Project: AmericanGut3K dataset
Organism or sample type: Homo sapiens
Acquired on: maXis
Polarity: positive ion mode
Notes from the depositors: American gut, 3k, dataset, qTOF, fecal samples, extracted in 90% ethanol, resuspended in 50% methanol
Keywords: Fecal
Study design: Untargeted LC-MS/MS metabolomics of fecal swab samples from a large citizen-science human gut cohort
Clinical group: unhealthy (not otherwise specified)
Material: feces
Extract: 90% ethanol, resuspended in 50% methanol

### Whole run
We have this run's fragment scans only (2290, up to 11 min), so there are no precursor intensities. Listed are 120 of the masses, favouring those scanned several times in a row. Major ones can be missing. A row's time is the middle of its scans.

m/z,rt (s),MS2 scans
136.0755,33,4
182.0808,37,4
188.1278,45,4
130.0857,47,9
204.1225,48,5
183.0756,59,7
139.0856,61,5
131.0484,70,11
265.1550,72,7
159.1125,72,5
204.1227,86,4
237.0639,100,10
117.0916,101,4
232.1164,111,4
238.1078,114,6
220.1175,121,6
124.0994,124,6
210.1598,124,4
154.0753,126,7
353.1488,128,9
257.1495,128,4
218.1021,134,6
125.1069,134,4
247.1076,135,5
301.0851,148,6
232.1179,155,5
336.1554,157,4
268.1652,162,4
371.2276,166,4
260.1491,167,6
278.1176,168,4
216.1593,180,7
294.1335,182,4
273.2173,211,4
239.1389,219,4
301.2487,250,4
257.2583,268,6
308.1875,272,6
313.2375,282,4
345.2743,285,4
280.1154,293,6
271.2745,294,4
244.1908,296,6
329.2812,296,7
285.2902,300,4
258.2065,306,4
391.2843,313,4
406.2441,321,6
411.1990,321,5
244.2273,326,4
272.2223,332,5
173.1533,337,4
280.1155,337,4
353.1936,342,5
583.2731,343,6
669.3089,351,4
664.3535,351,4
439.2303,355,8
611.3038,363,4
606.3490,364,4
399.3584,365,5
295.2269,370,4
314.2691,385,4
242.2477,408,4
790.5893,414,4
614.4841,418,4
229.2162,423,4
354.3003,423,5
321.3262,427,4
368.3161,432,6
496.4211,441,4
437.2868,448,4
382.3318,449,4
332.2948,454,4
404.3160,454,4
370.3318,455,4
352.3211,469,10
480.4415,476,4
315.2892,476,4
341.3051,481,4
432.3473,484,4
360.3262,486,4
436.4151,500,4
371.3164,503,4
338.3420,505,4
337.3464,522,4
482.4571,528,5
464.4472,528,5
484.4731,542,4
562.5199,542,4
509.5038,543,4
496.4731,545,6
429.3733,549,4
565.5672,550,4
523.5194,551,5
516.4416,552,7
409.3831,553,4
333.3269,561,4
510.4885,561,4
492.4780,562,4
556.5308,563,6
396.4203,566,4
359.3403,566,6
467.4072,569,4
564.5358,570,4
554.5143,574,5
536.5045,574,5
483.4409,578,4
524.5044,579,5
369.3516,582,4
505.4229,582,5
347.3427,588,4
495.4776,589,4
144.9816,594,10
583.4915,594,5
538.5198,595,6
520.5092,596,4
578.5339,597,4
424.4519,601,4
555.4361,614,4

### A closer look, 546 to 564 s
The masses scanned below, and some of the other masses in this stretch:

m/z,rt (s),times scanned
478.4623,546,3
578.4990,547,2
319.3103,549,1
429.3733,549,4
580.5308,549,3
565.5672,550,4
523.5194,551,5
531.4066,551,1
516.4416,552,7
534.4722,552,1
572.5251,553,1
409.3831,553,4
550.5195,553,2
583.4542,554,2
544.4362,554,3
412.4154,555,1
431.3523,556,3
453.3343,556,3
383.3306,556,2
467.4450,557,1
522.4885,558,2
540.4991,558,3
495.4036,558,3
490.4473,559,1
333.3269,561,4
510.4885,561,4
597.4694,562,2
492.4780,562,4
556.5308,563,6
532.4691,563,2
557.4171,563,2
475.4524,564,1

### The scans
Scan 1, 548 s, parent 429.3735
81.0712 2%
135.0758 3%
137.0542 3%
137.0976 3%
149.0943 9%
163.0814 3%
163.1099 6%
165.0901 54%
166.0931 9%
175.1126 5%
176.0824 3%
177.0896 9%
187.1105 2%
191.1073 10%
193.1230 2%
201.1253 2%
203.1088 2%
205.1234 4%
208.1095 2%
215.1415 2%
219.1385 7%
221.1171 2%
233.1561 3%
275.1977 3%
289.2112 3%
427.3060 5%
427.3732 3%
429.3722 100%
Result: The ion is C29H49O2+.
Assigned peaks: 429.3722 C29H49O2+ (precursor); 215.1415 C15H19O+; 187.1105 C13H15O+; 177.0896 C11H13O2+; 165.0901 C10H13O2+

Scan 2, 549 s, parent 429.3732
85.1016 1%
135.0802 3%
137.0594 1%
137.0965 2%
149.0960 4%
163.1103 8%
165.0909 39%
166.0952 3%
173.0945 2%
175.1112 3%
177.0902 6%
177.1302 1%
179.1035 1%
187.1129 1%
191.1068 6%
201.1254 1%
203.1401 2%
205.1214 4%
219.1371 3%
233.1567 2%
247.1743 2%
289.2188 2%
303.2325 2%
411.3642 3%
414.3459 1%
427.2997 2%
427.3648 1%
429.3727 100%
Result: The ion is C29H49O2+. Class: Prenol lipids.
Assigned peaks: 429.3727 C29H49O2+ (precursor); 219.1371 C14H19O2+; 205.1214 C13H17O2+; 191.1068 C12H15O2+; 177.0902 C11H13O2+; 175.1112 C12H15O+; 165.0909 C10H13O2+; 163.1103 C11H15O+; 149.0960 C10H13O+; 137.0965 C9H13O+; 135.0802 C9H11O+
Structure candidates for C29H48O2 [M+H]+, most likely first: Cc1c(C)c2c(c(C)c1O)CCC(C)(C=CCC(C)CCCC(C)CCCC(C)C)O2 (26%); something else (74%)

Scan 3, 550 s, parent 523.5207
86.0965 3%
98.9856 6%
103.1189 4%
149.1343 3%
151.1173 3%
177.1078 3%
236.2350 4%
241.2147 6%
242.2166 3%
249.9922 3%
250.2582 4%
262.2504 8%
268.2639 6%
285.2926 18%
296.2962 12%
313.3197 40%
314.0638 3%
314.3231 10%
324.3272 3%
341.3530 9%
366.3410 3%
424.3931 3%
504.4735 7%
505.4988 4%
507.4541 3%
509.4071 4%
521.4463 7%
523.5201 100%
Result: Tentative composition C33H67N2O2+. A better scan would help confirm this.

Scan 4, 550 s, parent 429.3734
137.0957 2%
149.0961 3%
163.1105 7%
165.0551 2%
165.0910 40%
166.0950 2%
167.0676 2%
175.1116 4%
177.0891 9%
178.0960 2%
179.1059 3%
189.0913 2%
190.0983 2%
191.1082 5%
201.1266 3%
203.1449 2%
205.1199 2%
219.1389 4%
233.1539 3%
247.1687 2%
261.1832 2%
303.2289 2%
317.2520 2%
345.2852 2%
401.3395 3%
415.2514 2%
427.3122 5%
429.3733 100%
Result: The ion is C29H49O2+. Class: Prenol lipids.
Assigned peaks: 429.3733 C29H49O2+ (precursor); 401.3395 C27H45O2+; 261.1832 C17H25O2+; 247.1687 C16H23O2+; 201.1266 C14H17O+; 179.1059 C11H15O2+; 175.1116 C12H15O+; 165.0910 C10H13O2+; 163.1105 C11H15O+; 149.0961 C10H13O+; 137.0957 C9H13O+
Structure candidates, most likely first: Cc1c(C)c2c(c(C)c1O)C=CC(C)(CCCC(C)CCCC(C)CCCC(C)C)O2 as [M+H]+ (12%); Tocopherylquinone, CC1=C(C)C(=O)C(CCC(C)(O)CCCC(C)CCCC(C)CCCC(C)C)=C(C)C1=O as [M+H-H2O]+ (9%); Cc1c(C)c2c(c(C)c1O)CCC(C)(CCCC(C)CCCC(C)CCCC(C)(C)O)O2 as [M+H-H2O]+ (4%); 13-hydroxy-alpha-tocopherol, Cc1c(C)c2c(c(C)c1O)CCC(C)(CCCC(C)CCCC(C)CCCC(C)CO)O2 as [M+H-H2O]+ (3%); something else (72%)

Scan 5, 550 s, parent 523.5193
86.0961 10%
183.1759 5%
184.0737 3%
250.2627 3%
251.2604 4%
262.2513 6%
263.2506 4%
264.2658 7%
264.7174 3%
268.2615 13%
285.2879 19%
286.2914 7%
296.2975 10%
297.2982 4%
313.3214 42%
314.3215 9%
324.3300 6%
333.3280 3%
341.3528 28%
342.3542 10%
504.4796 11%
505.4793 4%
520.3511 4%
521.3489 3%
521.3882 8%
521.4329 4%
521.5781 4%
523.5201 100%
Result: Tentative composition C33H67N2O2+. Class: Fatty Acyls.
Assigned peaks: 523.5201 C33H67N2O2+ (precursor); 341.3528 C21H45N2O+; 313.3214 C19H41N2O+; 285.2879 C17H37N2O+; 268.2615 C17H34NO+; 262.2513 C18H32N+; 86.0961 C5H12N+
Structure candidates for C33H66N2O2 [M+H]+, most likely first: N-[(hexadecanoylamino)methyl]hexadecanamide, CCCCCCCCCCCCCCCC(=O)NCNC(=O)CCCCCCCCCCCCCCC (19%); N-[(2R)-1-(tetradecanoylamino)propan-2-yl]hexadecanamide, CCCCCCCCCCCCCCCC(=O)NC(C)CNC(=O)CCCCCCCCCCCCC (6%); N-[(2R)-2-(tetradecanoylamino)propyl]hexadecanamide, CCCCCCCCCCCCCCCC(=O)NCC(C)NC(=O)CCCCCCCCCCCCC (6%); N-[5-(tetradecanoylamino)pentyl]tetradecanamide, CCCCCCCCCCCCCC(=O)NCCCCCNC(=O)CCCCCCCCCCCCC (5%); something else (64%)

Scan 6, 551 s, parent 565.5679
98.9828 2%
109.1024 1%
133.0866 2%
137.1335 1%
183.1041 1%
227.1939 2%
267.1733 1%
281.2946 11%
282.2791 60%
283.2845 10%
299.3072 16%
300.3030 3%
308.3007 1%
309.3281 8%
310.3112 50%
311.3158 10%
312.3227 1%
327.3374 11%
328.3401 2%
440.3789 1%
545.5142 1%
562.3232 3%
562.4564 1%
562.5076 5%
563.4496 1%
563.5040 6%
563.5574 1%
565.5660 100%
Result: The ion is C36H73N2O2+. A better scan would help confirm this.

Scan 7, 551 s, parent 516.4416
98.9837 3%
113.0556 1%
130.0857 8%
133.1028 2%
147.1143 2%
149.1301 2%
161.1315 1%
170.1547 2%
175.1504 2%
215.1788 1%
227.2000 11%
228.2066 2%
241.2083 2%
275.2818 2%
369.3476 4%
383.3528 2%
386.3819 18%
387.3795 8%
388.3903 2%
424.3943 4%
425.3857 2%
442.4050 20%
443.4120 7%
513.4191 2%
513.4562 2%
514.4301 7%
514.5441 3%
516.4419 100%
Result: Tentative composition C33H58NO3+.

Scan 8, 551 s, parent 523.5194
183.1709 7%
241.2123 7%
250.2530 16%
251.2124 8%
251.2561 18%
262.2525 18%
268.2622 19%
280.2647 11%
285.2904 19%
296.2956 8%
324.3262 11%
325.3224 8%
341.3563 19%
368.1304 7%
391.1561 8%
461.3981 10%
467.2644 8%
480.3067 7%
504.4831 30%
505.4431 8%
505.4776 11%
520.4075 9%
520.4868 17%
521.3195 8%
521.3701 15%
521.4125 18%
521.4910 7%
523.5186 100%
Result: Tentative composition C33H67N2O2+. A better scan would help confirm this.

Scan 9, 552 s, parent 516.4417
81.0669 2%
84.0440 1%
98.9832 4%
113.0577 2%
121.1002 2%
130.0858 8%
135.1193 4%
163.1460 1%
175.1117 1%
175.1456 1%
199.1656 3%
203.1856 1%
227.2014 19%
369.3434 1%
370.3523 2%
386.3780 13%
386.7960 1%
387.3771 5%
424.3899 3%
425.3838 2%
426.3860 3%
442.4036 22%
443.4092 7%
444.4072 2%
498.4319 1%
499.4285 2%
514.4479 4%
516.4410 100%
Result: Small ions: 130.0858 C6H12NO2+, 121.1002 C9H13+, 84.0440 C4H6NO+. No confident formula. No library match.

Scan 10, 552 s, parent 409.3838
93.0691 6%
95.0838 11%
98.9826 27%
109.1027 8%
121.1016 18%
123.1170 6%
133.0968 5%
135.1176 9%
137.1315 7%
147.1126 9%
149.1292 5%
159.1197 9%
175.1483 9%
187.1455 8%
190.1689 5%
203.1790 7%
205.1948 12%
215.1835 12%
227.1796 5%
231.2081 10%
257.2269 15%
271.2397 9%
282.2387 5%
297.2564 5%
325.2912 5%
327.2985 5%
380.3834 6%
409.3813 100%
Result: The ion is C30H49+. A better scan would help confirm this.

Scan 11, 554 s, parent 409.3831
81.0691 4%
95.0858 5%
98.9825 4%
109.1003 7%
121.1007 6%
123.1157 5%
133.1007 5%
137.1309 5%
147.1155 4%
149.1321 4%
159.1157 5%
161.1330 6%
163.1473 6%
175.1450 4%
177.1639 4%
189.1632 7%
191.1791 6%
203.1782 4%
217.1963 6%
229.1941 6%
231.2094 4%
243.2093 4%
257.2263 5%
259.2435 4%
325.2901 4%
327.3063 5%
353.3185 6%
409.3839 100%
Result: The ion is C30H49+.
Assigned peaks: 409.3839 C30H49+ (precursor); 353.3185 C26H41+; 257.2263 C19H29+; 243.2093 C18H27+; 231.2094 C17H27+; 229.1941 C17H25+; 203.1782 C15H23+; 191.1791 C14H23+; 189.1632 C14H21+; 177.1639 C13H21+; 163.1473 C12H19+; 159.1157 C12H15+; 149.1321 C11H17+; 147.1155 C11H15+; 133.1007 C10H13+; 123.1157 C9H15+; 121.1007 C9H13+; 109.1003 C8H13+; 95.0858 C7H11+; 81.0691 C6H9+

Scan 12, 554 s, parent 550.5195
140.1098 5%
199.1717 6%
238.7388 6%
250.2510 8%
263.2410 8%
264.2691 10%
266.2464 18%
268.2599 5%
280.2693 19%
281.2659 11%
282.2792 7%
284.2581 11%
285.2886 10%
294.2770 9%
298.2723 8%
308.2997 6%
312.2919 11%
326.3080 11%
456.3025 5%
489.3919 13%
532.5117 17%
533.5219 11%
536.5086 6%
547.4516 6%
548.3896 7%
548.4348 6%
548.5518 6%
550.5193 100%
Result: Cer 35:2;O2, C35H67NO3, [M+H]+; ceramide by its class-specific fragments.
Assigned peaks: 550.5193 C35H68NO3+ (precursor); 298.2723 C18H36NO2+; 294.2770 C19H36NO+; 284.2581 C17H34NO2+; 282.2792 C18H36NO+; 266.2464 C17H32NO+

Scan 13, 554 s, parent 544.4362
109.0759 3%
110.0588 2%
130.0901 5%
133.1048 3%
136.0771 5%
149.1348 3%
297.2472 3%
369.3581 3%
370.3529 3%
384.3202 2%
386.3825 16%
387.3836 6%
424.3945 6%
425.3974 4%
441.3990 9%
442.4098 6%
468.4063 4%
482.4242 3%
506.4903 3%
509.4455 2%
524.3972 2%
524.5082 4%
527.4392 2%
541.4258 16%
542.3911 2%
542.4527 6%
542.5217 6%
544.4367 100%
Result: Small ions: 109.0759 C6H9N2+. No confident formula. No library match.

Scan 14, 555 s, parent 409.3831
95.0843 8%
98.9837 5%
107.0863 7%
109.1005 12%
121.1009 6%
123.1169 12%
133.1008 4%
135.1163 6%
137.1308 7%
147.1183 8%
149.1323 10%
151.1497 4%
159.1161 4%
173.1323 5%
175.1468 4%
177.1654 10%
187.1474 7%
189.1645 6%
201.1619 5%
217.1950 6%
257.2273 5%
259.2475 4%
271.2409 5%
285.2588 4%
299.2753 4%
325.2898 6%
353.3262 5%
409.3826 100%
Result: The ion is C30H49+. A better scan would help confirm this.

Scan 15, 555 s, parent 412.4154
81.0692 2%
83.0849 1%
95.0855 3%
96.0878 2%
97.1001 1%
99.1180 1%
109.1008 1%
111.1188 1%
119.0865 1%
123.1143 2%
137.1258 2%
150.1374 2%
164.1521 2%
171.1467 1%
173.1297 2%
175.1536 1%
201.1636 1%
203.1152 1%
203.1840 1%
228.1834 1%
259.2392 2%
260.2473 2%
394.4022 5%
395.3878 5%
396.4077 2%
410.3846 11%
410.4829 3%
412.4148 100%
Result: Tentative composition C26H54NO2+.

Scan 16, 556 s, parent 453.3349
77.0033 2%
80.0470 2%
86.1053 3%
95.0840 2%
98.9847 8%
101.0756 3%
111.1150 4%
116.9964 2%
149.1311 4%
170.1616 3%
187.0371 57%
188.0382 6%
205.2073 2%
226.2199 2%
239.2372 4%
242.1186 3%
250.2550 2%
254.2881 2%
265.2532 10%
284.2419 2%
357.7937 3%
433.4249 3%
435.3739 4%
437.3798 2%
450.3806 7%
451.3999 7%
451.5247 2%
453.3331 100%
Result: The ion is C30H45O3+. A better scan would help confirm this.

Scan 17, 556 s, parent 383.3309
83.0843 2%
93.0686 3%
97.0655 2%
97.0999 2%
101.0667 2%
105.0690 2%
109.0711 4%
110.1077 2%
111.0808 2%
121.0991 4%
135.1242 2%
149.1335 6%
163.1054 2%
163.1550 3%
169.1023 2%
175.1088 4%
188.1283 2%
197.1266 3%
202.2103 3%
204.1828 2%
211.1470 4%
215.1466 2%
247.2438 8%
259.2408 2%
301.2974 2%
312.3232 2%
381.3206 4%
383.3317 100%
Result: Tentative composition C27H43O+. A better scan would help confirm this.

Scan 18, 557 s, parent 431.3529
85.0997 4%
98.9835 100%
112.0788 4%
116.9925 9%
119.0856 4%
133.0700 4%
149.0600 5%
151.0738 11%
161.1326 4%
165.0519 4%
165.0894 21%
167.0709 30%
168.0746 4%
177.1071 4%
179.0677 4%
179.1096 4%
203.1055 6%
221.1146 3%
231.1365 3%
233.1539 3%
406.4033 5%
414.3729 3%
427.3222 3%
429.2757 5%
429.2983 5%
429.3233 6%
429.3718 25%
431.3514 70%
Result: Tentative composition C28H47O3+. A better scan would help confirm this. Some main peaks are unassigned, so the spectrum may be mixed.

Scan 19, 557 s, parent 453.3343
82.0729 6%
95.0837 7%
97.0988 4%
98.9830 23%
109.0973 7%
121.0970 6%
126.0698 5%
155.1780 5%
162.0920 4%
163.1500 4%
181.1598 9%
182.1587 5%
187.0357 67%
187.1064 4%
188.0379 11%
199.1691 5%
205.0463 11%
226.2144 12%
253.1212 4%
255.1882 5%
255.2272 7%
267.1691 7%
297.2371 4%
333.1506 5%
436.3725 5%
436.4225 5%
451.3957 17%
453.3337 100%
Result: Tentative composition C28H46NaO3+.
Assigned peaks: 453.3337 C28H46NaO3+ (precursor); 199.1691 C12H23O2+; 187.0357 C9H8NaO3+; 155.1780 C11H23+

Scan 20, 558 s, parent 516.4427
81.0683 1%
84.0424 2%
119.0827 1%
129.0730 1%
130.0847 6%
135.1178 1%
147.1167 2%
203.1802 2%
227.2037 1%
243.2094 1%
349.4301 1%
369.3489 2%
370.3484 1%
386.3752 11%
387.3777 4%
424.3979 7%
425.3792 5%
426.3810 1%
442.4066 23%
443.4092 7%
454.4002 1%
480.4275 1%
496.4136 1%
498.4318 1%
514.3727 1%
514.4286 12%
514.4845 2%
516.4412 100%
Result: Precursor loses C3H9NO2 to 425.3792. Small ions: 147.1167 C11H15+. No confident formula. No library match.

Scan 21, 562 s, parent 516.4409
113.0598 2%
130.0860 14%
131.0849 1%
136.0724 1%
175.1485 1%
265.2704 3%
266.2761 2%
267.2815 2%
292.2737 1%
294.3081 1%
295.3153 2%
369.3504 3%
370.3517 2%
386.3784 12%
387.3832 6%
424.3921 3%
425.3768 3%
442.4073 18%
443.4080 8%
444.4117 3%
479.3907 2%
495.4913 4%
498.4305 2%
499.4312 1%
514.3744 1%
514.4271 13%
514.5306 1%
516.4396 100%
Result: Precursor loses C3H9NO2 to 425.3768. Small ions: 131.0849 C10H11+, 130.0860 C6H12NO2+, 113.0598 C6H9O2+. No confident formula. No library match.

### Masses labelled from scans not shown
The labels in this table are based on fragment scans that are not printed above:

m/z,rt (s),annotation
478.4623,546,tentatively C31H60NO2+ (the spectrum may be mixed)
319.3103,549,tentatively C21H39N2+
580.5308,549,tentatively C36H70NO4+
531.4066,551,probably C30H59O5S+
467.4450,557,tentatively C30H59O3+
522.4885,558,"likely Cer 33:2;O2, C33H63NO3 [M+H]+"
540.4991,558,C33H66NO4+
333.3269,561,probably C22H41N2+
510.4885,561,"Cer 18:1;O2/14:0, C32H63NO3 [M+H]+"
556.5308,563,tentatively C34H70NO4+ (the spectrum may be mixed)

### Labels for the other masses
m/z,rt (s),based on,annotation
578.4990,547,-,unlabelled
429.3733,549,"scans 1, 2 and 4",C29H49O2+
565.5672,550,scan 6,probably C36H73N2O2+
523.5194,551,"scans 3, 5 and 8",tentatively C33H67N2O2+
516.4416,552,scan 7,tentatively C33H58NO3+
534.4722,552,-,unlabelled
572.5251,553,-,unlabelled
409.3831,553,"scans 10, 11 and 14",probably C30H49+
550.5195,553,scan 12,"Cer 35:2;O2, C35H67NO3 [M+H]+"
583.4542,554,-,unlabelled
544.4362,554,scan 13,unlabelled
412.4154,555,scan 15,tentatively C26H54NO2+
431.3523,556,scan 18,tentatively C28H47O3+ (the spectrum may be mixed)
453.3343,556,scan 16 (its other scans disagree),probably C30H45O3+
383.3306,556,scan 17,tentatively C27H43O+
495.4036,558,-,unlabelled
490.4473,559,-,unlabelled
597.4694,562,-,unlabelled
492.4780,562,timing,probably [M+H-H2O]+ of the molecule that gives 510.4885 (Cer 18:1;O2/14:0)
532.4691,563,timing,probably [M+Na]+ of the molecule that gives 510.4885 (Cer 18:1;O2/14:0)
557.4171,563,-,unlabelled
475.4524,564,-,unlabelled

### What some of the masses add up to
- At 561 s, 3 masses probably come from one molecule, Cer 18:1;O2/14:0 (C32H63NO3): 510.4885 [M+H]+, 532.4691 [M+Na]+ and 492.4780 [M+H-H2O]+.